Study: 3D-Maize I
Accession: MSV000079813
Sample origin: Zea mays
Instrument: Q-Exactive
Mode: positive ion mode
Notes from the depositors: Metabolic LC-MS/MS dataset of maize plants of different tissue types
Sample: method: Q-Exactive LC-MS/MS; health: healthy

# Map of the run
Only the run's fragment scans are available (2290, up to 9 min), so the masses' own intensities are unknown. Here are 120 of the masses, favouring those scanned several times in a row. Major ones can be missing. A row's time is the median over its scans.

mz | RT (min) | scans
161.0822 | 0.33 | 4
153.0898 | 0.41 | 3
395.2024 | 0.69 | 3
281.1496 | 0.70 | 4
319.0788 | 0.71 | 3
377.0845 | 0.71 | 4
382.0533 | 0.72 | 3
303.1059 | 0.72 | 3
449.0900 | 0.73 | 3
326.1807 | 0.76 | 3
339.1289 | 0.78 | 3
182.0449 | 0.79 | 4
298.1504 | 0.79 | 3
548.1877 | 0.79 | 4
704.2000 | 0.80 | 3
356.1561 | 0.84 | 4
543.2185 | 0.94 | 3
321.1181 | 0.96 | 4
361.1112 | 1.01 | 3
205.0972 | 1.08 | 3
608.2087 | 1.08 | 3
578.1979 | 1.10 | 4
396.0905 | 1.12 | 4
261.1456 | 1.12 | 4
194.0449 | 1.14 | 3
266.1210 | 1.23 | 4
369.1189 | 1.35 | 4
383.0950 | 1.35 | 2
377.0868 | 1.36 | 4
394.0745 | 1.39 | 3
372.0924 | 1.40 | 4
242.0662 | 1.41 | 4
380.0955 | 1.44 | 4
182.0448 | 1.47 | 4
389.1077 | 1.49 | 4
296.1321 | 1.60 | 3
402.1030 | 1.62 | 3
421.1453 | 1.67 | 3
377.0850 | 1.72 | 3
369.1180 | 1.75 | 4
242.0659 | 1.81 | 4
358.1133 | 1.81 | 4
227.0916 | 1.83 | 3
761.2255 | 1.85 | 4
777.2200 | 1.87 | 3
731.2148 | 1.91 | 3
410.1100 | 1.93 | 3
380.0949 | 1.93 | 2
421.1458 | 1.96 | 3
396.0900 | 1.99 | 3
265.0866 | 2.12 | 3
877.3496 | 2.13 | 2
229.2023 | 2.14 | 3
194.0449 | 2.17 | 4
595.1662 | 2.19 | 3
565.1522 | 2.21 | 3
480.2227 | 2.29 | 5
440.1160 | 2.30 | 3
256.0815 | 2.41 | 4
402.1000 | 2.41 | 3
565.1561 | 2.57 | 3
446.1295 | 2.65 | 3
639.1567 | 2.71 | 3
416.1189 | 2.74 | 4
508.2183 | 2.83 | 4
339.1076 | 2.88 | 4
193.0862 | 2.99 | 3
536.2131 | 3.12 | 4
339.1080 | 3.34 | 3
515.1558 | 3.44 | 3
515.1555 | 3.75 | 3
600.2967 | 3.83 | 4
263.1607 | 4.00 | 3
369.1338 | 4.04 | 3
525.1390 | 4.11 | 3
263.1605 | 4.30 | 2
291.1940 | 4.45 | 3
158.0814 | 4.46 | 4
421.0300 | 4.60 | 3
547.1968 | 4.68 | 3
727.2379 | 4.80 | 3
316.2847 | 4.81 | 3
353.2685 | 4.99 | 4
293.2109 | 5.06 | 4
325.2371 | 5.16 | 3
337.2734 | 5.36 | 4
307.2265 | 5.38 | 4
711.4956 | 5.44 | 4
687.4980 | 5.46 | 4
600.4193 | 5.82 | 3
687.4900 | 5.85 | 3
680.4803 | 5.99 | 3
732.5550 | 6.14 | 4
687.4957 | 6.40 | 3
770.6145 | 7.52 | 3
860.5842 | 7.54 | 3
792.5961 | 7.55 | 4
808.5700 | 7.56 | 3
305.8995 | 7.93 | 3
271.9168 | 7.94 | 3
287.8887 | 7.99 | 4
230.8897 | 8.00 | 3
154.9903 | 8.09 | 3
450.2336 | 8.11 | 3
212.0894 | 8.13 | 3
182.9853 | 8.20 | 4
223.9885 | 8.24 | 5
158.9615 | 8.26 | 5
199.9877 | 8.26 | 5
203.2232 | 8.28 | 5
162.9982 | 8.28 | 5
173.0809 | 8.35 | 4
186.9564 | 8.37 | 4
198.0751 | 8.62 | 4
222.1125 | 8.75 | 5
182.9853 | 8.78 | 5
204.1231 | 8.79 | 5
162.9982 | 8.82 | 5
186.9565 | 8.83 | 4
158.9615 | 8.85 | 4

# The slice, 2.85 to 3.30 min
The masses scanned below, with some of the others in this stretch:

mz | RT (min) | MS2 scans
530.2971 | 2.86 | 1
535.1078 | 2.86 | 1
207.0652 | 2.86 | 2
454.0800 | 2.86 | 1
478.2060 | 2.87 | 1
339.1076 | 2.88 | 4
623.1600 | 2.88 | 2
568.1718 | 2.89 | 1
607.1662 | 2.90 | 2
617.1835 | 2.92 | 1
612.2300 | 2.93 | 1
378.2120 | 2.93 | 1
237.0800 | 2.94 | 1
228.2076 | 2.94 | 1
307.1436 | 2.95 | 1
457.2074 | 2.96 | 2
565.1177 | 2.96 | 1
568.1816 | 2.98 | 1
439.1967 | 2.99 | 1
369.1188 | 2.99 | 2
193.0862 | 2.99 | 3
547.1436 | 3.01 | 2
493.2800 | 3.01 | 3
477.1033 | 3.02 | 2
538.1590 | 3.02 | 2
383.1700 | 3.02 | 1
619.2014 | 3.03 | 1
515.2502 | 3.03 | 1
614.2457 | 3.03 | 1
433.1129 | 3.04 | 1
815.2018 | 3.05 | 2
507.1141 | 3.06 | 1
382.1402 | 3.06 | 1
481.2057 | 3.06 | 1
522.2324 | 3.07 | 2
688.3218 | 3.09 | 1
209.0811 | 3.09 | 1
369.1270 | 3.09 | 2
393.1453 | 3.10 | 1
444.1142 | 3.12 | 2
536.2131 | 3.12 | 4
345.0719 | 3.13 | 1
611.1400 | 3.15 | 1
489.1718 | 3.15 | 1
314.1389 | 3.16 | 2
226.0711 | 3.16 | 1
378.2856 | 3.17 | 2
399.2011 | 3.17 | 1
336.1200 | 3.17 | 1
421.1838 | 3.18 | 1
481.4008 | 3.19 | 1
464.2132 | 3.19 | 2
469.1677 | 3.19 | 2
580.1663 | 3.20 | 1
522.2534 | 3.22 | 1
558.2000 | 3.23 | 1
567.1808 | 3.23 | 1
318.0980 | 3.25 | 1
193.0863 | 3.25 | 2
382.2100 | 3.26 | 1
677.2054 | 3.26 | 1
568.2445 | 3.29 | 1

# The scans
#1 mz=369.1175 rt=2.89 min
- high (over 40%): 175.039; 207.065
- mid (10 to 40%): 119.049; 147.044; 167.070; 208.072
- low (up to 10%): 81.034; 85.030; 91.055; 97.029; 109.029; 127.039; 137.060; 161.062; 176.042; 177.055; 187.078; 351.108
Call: Ion formula C17H21O9+; adduct and structure open. Confidence 1.00. Likely class: Cinnamic acids and derivatives.

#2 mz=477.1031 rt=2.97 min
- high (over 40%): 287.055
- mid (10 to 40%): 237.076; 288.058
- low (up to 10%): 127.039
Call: C22H21O12+; most likely C22H20O12 as [M+H]+. No structure assigned. Confidence 0.98.

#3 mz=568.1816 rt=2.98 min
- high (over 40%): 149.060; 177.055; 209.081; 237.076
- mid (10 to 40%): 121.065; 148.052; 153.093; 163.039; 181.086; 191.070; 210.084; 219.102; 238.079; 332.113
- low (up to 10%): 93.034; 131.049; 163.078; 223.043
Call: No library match. No formula scored well. Low-mass fragments fit 121.065 C8H9O+, 93.034 C6H5O+.

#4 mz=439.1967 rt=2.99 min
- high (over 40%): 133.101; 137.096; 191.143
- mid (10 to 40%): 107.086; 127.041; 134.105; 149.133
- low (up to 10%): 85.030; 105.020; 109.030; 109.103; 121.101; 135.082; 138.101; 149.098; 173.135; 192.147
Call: Ion formula C22H31O9+; adduct and structure open. Confidence 0.94.

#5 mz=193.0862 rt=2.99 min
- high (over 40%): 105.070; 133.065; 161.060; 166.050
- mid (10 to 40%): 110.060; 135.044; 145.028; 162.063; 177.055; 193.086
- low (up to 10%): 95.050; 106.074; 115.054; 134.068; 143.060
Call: Likely Sinapyl alcohol, COc1cc(C=CCO)cc(OC)c1O or a close isomer (C11H14O4, [M+H-H2O]+). Confidence 0.74.

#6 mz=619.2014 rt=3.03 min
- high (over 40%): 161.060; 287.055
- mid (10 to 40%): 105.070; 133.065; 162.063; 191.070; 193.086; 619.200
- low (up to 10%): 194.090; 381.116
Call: C28H36NaO14+; most likely C28H36O14 as [M+Na]+. No structure assigned. Another ion of the same compound would help confirm this. Confidence 0.91.

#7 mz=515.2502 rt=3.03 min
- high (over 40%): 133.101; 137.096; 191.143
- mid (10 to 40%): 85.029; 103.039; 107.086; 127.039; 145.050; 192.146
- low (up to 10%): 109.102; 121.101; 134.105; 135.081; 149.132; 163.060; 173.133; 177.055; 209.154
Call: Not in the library, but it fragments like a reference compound (CC1=C(C=CC(C)OC2OC(CO)C(O)C(O)C2OC2OCC(O)(CO)C2O)C(C)(C)CC(=O)C1) offset by +12.0000 = +C. 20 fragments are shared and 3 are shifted. Formula C25H38O11, [M+H]+. The link is tentative.

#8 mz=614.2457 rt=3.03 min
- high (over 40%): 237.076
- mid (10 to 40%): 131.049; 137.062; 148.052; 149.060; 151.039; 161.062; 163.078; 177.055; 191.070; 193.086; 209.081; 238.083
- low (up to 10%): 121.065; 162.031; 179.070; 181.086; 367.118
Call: Appears at about the same time as scan 6, and together they fit one molecule, C28H36O14, as [M+Na]+ there and [M+NH4]+ here. So this ion is probably C28H40NO14+.

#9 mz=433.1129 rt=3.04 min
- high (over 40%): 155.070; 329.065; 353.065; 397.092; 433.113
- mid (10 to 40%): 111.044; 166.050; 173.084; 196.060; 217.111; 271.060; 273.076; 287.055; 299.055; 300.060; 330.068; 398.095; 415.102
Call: Ion formula C21H21O10+; adduct and structure open. Confidence 1.00. Likely class: Flavonoids.

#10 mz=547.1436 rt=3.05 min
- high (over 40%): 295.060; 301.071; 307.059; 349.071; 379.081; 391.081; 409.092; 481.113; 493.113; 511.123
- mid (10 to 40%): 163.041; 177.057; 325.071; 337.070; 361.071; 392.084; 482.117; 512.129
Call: C26H27O13+; most likely C26H26O13 as [M+H]+. No structure assigned. Confidence 0.76.

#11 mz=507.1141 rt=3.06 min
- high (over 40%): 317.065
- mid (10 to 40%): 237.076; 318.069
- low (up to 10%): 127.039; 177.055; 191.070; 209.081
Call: C23H23O13+; most likely C23H22O13 as [M+H]+. No structure assigned. Confidence 0.99.

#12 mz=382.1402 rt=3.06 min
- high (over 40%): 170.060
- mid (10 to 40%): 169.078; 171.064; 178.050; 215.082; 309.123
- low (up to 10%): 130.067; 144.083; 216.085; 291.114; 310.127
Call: C20H20N3O5+; most likely C20H19N3O5 as [M+H]+. No structure assigned. Confidence 0.75.

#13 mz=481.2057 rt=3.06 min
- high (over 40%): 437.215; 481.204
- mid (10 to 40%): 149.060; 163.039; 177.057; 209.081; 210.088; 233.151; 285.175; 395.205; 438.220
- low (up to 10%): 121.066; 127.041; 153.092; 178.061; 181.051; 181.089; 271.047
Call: Ion formula probably C22H34NaO10+. This scan alone may not settle the call. Confidence 0.73.

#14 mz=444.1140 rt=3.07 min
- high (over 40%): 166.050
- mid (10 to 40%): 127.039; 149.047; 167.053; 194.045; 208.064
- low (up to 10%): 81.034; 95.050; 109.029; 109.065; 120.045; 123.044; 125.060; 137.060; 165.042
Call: Ion formula probably C18H22NO12+. Confidence 0.51.

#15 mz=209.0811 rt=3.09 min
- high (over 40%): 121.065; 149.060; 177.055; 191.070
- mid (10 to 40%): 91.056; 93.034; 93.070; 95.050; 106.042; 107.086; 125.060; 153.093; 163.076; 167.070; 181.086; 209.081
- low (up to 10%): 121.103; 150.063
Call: Ion formula C11H13O4+; adduct and structure open. Confidence 1.00.

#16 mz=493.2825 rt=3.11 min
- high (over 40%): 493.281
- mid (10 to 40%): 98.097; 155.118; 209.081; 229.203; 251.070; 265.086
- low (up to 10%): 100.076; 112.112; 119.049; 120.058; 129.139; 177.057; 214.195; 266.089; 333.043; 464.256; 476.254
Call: [M+H]+ of C28H36N4O4; a weak lead is O=C1C2c3cc(ccc3OC2c2ccc(O)cc2)C2CC(O)=NCCCN1CCCCNCCCN2 or something close to it. Confidence 0.51.
Possible structures for C28H36N4O4 [M+H]+ (probability): 0.35 O=C1C2c3cc(ccc3OC2c2ccc(O)cc2)C2CC(O)=NCCCN1CCCCNCCCN2; 0.12 O=C1CC2NCCCNCCCCN(CCCN1)C(=O)C=Cc1ccc(O)c(c1)Oc1ccc2cc1; 0.11 O=C1CC2NCCCNCCCCN(CCCN1)C(=O)C1c3c(cccc32)OC1c1ccc(O)cc1; 0.06 O=C1CC2NCCCCNCCCN(CCCN1)C(=O)C1c3cc2ccc3OC1c1ccc(O)cc1; 0.36 other

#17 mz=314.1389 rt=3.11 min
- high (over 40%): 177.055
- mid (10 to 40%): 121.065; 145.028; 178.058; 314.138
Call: C18H19NO4, seen as [M+H]+. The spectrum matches feruloyltyramine, COc1cc(C=CC(O)=NCCc2ccc(O)cc2)ccc1O (MSI level 2). Stereochemistry is not determined.

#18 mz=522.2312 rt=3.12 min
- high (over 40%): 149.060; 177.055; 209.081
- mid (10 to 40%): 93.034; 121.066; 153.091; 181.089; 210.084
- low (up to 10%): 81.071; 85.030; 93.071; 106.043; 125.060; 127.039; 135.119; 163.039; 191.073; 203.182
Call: Ion formula C26H36NO10+; adduct and structure open. Confidence 0.99.

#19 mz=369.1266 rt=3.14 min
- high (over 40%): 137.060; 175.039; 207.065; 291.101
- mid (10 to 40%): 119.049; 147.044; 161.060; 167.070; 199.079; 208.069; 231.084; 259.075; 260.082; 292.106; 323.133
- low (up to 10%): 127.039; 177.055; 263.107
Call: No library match. No formula scored well. Low-mass fragments fit 127.039 C6H7O3+.

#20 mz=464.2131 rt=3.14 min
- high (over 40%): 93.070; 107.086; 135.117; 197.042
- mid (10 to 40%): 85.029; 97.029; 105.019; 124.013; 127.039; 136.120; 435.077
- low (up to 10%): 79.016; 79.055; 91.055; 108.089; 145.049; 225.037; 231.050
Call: C20H34NO11+; most likely C20H30O11 as [M+NH4]+. No structure assigned. Another ion of the same compound would help confirm this. Confidence 0.83.

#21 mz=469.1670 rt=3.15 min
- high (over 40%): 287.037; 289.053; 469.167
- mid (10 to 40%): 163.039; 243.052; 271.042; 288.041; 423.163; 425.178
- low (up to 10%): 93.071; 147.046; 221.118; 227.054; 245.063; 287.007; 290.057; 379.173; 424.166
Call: Comes out with scan 20, and the two masses fit one molecule, C20H30O11, as [M+NH4]+ there and [M+Na]+ here. That would make the ion C20H30NaO11+.

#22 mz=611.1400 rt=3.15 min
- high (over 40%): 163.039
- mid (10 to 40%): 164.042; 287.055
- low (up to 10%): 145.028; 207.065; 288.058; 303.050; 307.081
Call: [M+H]+ of C30H26O14; a weak lead is 6''-O-Caffeoylastragalin, O=C(C=Cc1ccc(O)c(O)c1)OCC1OC(Oc2c(-c3ccc(O)cc3)oc3cc(O)cc(O)c3c2=O)C(O)C(O)C1O or something close to it. Confidence 0.52.
Possible structures for C30H26O14 [M+H]+ (probability): 0.34 6''-O-Caffeoylastragalin, O=C(C=Cc1ccc(O)c(O)c1)OCC1OC(Oc2c(-c3ccc(O)cc3)oc3cc(O)cc(O)c3c2=O)C(O)C(O)C1O; 0.05 O=C(C=Cc1ccc(O)c(O)c1)OCC1OC(Oc2cc3c(O)cc(=O)cc-3oc2-c2ccc(O)c(O)c2)C(O)C(O)C1O; 0.61 other

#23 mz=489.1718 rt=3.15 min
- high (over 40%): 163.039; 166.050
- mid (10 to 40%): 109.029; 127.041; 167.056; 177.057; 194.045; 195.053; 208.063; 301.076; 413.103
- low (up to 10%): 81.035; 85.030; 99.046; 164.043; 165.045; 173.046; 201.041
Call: C20H29N2O12+; most likely C20H25NO12 as [M+NH4]+. No structure assigned. Confidence 0.91.

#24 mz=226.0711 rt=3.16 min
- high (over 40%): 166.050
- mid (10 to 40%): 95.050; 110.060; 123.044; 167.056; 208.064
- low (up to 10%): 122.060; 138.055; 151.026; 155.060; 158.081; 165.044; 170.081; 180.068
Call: Tentatively HDMBOA, COc1ccc2c(c1)OC(O)C(=O)N2OC (C10H11NO5, [M+H]+). Confidence 0.64.
Possible structures for C10H11NO5 [M+H]+ (probability): 0.64 HDMBOA, COc1ccc2c(c1)OC(O)C(=O)N2OC; 0.04 4-hydroxy-2,7-dimethoxy-1,4-benzoxazin-3-one, COc1ccc2c(c1)OC(OC)C(=O)N2O; 0.03 COC(=O)C(=O)Nc1cc(OC)ccc1O (in silico); 0.29 other

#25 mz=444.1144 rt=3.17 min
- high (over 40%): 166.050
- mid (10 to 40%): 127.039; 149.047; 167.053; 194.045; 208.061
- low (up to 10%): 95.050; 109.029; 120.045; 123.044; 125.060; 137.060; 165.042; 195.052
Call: Ion formula probably C18H22NO12+. Confidence 0.51.

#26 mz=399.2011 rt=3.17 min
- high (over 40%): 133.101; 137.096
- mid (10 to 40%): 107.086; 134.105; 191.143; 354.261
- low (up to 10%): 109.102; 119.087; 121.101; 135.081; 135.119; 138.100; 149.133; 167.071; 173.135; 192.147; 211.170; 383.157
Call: C20H31O8+; most likely C20H30O8 as [M+H]+. No structure assigned. Confidence 0.72.

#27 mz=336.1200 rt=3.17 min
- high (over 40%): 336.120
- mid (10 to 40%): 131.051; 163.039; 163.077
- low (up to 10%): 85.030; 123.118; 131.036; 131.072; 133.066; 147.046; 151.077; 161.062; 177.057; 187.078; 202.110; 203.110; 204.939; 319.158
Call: Elutes with scan 17, and together they fit one molecule, C18H19NO4, as [M+H]+ there and [M+Na]+ here. That would make the ion C18H19NNaO4+.

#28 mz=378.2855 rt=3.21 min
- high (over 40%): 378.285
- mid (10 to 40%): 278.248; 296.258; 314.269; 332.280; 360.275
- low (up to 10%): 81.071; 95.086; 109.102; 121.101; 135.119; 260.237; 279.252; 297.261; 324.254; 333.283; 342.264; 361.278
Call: C19H40NO6+ fits the precursor's mass; [M+H]+ of C19H39NO6. Structure not assigned.

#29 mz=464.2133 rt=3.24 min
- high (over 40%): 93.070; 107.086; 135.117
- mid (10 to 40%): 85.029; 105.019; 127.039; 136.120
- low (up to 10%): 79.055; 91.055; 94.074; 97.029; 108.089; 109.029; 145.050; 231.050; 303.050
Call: C20H34NO11+; most likely C20H30O11 as [M+NH4]+. No structure assigned. Another ion of the same compound would help confirm this. Confidence 0.84.

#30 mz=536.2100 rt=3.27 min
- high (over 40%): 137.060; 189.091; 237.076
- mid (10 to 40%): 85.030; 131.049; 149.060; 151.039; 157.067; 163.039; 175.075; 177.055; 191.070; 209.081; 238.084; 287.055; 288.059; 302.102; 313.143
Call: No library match. No formula scored well.

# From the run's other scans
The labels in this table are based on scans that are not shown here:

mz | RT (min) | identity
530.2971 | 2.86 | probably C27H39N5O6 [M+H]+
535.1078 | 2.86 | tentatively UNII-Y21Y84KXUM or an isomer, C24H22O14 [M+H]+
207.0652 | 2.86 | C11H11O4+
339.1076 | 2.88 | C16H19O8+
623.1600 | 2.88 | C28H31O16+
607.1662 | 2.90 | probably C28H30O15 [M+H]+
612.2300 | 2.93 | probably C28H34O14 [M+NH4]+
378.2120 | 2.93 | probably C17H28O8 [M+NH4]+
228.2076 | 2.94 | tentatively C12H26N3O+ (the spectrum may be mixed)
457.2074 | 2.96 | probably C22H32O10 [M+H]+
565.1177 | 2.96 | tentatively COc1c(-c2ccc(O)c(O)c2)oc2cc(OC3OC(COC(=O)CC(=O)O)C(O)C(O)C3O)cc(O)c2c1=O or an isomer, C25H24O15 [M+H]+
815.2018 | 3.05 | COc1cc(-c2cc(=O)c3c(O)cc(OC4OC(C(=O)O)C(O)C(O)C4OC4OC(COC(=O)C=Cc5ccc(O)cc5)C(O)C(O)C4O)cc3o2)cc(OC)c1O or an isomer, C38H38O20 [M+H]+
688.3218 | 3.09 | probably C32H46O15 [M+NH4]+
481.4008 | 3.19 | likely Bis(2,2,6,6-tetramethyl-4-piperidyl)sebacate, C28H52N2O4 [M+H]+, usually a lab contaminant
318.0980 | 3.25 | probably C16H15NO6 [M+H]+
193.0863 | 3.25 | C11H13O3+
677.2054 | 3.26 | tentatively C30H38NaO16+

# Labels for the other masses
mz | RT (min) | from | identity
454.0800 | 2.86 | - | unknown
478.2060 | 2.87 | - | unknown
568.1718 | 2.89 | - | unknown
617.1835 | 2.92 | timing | probably [M+Na]+ of the molecule that gives 612.2300 (C28H34O14)
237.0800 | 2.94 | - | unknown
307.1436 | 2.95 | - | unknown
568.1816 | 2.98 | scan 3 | unknown
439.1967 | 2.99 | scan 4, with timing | probably [M+H-H2O]+ of the molecule that gives 457.2074 (C22H32O10)
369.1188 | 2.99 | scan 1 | C17H21O9+
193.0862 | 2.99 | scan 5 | likely Sinapyl alcohol or an isomer, C11H14O4 [M+H-H2O]+
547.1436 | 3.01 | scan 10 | probably C26H26O13 [M+H]+
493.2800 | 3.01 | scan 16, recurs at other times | tentatively O=C1C2c3cc(ccc3OC2c2ccc(O)cc2)C2CC(O)=NCCCN1CCCCNCCCN2 or an isomer, C28H36N4O4 [M+H]+ (perhaps background, or a peak's tail)
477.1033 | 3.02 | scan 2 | probably C22H20O12 [M+H]+
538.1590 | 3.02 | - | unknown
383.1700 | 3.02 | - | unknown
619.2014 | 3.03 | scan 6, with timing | probably [M+Na]+ of the molecule that gives 614.2457 (C28H36O14)
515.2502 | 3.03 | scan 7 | probably C25H38O11 [M+H]+
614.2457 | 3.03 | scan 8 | probably C28H36O14 [M+NH4]+
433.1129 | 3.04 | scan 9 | C21H21O10+
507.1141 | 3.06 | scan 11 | probably C23H22O13 [M+H]+
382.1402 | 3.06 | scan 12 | probably C20H19N3O5 [M+H]+
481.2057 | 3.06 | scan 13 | tentatively C22H34NaO10+
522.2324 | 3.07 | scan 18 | C26H36NO10+
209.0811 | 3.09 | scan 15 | C11H13O4+
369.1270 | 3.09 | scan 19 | unknown
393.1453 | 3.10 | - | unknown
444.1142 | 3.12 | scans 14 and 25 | tentatively C18H22NO12+
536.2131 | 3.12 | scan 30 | unknown
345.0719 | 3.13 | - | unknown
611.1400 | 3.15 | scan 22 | tentatively 6''-O-Caffeoylastragalin or an isomer, C30H26O14 [M+H]+
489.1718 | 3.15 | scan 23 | probably C20H25NO12 [M+NH4]+
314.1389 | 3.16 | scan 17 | putatively feruloyltyramine, C18H19NO4 [M+H]+
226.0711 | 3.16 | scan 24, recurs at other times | tentatively HDMBOA, C10H11NO5 [M+H]+ (perhaps background, or a peak's tail)
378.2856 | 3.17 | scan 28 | probably C19H39NO6 [M+H]+
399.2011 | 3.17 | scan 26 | probably C20H30O8 [M+H]+
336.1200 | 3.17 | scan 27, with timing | probably [M+Na]+ of the molecule that gives 314.1389 (putatively feruloyltyramine)
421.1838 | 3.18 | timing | probably [M+Na]+ of the molecule that gives 399.2011 (C20H30O8)
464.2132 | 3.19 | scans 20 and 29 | probably C20H30O11 [M+NH4]+
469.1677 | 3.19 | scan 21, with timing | probably [M+Na]+ of the molecule that gives 464.2132 (C20H30O11)
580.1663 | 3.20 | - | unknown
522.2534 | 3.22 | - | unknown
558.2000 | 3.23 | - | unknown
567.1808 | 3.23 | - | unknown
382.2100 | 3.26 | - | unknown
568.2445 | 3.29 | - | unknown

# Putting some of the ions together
- At 2.93 min, 2 masses probably come from one molecule, C28H34O14: 612.2300 [M+NH4]+ and 617.1835 [M+Na]+.
- At 2.96 min, 2 masses probably come from one molecule, C22H32O10: 457.2074 [M+H]+ and 439.1967 [M+H-H2O]+.
- At 3.03 min, 2 masses probably come from one molecule, C28H36O14: 614.2457 [M+NH4]+ and 619.2014 [M+Na]+.
- At 3.16 min, 2 masses probably come from one molecule, putatively feruloyltyramine (C18H19NO4): 314.1389 [M+H]+ and 336.1200 [M+Na]+.
- At 3.17 min, 2 masses probably come from one molecule, C20H30O8: 399.2011 [M+H]+ and 421.1838 [M+Na]+.
- At 3.19 min, 2 masses probably come from one molecule, C20H30O11: 464.2132 [M+NH4]+ and 469.1677 [M+Na]+.